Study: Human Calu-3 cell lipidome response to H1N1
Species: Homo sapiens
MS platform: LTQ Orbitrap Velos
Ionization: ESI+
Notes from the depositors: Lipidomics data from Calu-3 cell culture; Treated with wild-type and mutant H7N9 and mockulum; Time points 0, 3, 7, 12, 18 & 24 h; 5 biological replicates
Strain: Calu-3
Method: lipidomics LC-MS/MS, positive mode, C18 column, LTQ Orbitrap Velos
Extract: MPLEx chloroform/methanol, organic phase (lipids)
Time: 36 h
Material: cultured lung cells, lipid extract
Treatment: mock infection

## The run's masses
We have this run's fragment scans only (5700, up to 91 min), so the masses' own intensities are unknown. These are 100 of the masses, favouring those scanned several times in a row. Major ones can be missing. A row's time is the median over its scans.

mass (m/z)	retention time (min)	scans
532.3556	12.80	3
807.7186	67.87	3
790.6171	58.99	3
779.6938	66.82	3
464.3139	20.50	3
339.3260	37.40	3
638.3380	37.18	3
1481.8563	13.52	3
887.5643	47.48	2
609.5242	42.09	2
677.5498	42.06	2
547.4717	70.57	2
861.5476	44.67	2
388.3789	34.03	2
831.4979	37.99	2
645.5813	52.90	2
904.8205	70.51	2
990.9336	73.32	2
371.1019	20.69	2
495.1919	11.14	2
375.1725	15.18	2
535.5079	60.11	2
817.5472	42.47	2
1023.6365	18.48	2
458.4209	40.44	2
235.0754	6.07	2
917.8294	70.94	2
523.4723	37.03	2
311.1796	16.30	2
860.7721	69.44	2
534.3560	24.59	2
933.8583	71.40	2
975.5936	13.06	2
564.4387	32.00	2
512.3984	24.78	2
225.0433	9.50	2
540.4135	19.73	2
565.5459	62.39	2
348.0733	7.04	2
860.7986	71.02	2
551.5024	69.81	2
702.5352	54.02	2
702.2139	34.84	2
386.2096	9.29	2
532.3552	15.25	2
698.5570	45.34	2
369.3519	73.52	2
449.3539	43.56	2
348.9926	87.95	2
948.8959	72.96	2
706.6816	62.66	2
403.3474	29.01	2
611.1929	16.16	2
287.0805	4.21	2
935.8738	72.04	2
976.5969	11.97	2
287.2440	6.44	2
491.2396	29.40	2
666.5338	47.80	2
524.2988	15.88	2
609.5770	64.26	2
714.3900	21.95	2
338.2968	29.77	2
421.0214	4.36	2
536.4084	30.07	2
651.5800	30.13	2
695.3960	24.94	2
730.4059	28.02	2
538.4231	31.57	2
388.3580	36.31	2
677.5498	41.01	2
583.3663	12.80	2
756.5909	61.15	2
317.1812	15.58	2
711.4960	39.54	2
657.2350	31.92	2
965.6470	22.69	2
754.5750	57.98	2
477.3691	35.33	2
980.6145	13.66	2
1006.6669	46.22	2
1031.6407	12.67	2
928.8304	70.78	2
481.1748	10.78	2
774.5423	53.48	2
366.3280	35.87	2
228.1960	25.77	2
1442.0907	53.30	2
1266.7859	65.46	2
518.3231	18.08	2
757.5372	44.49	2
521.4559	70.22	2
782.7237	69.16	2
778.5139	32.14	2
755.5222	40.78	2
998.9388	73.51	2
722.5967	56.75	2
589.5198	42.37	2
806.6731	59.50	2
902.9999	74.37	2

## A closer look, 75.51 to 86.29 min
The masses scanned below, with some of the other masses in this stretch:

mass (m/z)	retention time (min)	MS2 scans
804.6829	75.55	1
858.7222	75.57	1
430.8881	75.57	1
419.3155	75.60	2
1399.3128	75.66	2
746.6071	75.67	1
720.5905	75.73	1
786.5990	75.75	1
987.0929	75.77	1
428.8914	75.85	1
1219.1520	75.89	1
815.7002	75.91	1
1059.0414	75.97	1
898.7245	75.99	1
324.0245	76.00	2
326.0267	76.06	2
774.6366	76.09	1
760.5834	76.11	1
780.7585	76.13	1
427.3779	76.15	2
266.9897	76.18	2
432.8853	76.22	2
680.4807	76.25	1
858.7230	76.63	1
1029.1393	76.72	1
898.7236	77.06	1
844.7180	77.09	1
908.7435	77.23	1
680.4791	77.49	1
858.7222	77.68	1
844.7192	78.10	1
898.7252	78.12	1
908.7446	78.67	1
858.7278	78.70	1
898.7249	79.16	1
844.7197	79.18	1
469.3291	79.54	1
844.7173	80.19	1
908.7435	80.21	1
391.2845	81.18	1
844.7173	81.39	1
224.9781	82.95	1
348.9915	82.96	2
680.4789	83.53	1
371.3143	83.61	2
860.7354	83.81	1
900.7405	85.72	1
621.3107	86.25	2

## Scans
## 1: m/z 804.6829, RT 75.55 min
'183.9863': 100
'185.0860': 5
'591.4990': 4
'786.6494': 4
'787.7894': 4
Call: Tentative composition C46H95NO7P+. A better scan would help confirm this.

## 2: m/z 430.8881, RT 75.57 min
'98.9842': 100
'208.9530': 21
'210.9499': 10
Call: Likely inorganic or metal-containing ion. Confidence 0.80.

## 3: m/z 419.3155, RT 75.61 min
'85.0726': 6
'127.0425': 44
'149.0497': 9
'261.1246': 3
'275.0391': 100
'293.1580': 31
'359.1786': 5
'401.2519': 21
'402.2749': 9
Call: Tentative composition C26H43O4+. Some main peaks are unassigned, so the spectrum may be mixed.

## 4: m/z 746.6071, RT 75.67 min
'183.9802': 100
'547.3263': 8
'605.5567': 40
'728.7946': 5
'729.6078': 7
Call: Tentative composition C42H85NO7P+. A better scan would help confirm this.

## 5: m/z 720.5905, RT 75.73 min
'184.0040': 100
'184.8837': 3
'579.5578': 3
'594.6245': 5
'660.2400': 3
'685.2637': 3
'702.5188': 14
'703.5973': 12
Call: Tentative composition C40H83NO7P+. A better scan would help confirm this.

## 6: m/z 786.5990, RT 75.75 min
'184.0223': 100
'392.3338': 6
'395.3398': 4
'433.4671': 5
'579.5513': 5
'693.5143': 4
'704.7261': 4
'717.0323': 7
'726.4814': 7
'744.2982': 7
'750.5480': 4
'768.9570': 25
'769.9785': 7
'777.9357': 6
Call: Tentative composition C44H85NO8P+. A better scan would help confirm this.

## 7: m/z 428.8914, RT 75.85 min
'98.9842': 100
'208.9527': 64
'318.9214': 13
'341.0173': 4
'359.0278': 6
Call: Likely Tris(1,3-dichloro-2-propyl) phosphate, O=P(OC(CCl)CCl)(OC(CCl)CCl)OC(CCl)CCl or a close isomer (C9H15Cl6O4P, [M+H]+). Confidence 0.77. Likely class: Organic phosphoric acids and derivatives.
Peak formulas, by exact mass: 208.9527: C3H8Cl2O4P+
Possible structures for C9H15Cl6O4P [M+H]+ (probability): Tris(1,3-dichloro-2-propyl) phosphate, O=P(OC(CCl)CCl)(OC(CCl)CCl)OC(CCl)CCl, p=40%; something else, p=60%

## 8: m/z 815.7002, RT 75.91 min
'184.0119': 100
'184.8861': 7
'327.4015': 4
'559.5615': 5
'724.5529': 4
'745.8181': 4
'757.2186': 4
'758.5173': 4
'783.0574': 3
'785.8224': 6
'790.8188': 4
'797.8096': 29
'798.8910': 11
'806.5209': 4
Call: Tentative composition C47H96N2O6P+.

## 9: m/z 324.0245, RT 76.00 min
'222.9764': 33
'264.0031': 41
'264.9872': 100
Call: Mass differences fit C2H4O2 to 264.0031. Formula candidates: C11H12NNaO7P+, score 0.26; C6H16NO10P2+, score 0.11.

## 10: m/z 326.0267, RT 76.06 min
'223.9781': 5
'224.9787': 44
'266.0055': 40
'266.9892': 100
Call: Likely inorganic or metal-containing ion. A better scan would help confirm this. Confidence 0.77.

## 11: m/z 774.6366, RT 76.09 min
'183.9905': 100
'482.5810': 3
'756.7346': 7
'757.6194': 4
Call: Ion formula C44H89NO7P+; adduct and structure open. A better scan would help confirm this.

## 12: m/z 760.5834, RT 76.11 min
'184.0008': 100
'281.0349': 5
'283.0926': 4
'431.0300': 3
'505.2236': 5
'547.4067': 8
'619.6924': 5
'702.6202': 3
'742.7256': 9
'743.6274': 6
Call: Tentatively the lipid PC 34:1 (C42H82NO8P, [M+H]+). Confidence 0.58.
Peak formulas, by exact mass: 184.0008: C3H7NO6P+

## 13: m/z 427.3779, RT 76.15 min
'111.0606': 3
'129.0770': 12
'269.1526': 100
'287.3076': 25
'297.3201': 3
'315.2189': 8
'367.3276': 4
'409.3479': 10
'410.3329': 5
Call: Ion formula C26H51O4+; adduct and structure open. A better scan would help confirm this. Some main peaks are unassigned, so the spectrum may be mixed.

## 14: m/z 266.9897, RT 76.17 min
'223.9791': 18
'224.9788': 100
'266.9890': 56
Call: Likely inorganic or metal-containing ion. Confidence 0.80.

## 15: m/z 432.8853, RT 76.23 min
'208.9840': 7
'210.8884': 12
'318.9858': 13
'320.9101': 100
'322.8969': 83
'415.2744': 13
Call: Likely inorganic or metal-containing ion. A better scan would help confirm this. Confidence 0.78.

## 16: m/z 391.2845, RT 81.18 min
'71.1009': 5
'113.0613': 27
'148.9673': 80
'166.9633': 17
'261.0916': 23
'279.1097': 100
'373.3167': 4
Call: Tentative composition C24H39O4+. Some main peaks are unassigned, so the spectrum may be mixed.

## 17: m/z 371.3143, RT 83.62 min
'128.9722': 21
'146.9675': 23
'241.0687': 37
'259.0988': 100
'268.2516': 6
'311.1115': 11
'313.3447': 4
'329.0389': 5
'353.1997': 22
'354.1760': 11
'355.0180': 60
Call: Ion formula C22H43O4+; adduct and structure open. A better scan would help confirm this. Some main peaks are unassigned, so the spectrum may be mixed.

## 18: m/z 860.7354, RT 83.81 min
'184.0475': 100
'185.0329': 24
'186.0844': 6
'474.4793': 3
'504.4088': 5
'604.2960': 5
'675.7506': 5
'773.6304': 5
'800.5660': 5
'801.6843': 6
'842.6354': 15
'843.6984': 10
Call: Tentative composition C53H98NO7+. Some main peaks are unassigned, so the spectrum may be mixed.

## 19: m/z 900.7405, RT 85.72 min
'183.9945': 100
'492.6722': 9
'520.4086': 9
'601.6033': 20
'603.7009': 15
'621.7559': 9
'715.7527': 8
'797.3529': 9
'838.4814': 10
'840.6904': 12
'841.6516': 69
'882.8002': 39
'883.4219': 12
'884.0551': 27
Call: Tentative composition C52H103NO8P+.

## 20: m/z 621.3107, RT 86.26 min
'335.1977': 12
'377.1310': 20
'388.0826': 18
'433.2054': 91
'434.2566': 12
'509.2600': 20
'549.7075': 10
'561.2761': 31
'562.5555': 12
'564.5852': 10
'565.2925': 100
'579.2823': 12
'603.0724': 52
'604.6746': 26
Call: Ion formula C33H51O7P2+; adduct and structure open. A better scan would help confirm this.

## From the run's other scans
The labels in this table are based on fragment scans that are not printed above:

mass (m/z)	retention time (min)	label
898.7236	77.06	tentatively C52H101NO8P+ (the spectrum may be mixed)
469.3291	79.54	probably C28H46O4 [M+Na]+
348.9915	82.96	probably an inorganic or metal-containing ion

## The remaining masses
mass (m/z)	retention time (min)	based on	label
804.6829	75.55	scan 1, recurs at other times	tentatively C46H95NO7P+ (perhaps background, or a peak's tail)
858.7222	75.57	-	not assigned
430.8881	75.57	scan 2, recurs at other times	probably an inorganic or metal-containing ion (perhaps background, or a peak's tail)
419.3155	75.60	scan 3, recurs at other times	tentatively C26H43O4+ (the spectrum may be mixed) (perhaps background, or a peak's tail)
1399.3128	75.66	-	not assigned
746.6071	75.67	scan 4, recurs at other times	tentatively C42H85NO7P+ (perhaps background, or a peak's tail)
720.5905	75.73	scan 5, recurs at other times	tentatively C40H83NO7P+ (perhaps background, or a peak's tail)
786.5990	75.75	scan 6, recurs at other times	tentatively C44H85NO8P+ (perhaps background, or a peak's tail)
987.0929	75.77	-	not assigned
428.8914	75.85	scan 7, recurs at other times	likely Tris(1,3-dichloro-2-propyl) phosphate or an isomer, C9H15Cl6O4P [M+H]+, usually a lab contaminant (perhaps background, or a peak's tail)
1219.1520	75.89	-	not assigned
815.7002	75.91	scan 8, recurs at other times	tentatively C47H96N2O6P+ (perhaps background, or a peak's tail)
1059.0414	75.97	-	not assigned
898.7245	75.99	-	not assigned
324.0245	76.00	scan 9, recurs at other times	not assigned (perhaps background, or a peak's tail)
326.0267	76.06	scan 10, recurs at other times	probably an inorganic or metal-containing ion (perhaps background, or a peak's tail)
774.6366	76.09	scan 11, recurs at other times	probably C44H89NO7P+ (perhaps background, or a peak's tail)
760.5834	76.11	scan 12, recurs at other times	tentatively PC 34:1, C42H82NO8P [M+H]+ (perhaps background, or a peak's tail)
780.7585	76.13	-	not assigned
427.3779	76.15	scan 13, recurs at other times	probably C26H51O4+ (the spectrum may be mixed) (perhaps background, or a peak's tail)
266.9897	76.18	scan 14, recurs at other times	probably an inorganic or metal-containing ion (perhaps background, or a peak's tail)
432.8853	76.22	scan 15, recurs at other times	probably an inorganic or metal-containing ion (perhaps background, or a peak's tail)
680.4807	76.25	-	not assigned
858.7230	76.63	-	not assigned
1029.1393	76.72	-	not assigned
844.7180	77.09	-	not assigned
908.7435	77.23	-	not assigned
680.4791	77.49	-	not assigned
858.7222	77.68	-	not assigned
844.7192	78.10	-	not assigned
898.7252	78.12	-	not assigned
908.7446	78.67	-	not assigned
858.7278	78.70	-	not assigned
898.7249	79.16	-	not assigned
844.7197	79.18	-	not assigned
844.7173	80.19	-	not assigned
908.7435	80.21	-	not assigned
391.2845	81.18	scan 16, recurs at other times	tentatively C24H39O4+ (the spectrum may be mixed) (perhaps background, or a peak's tail)
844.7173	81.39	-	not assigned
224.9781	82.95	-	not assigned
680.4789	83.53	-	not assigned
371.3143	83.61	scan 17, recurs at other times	probably C22H43O4+ (the spectrum may be mixed) (perhaps background, or a peak's tail)
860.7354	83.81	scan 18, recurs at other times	tentatively C53H98NO7+ (the spectrum may be mixed) (perhaps background, or a peak's tail)
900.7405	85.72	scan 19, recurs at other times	tentatively C52H103NO8P+ (perhaps background, or a peak's tail)
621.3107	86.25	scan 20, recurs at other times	probably C33H51O7P2+ (perhaps background, or a peak's tail)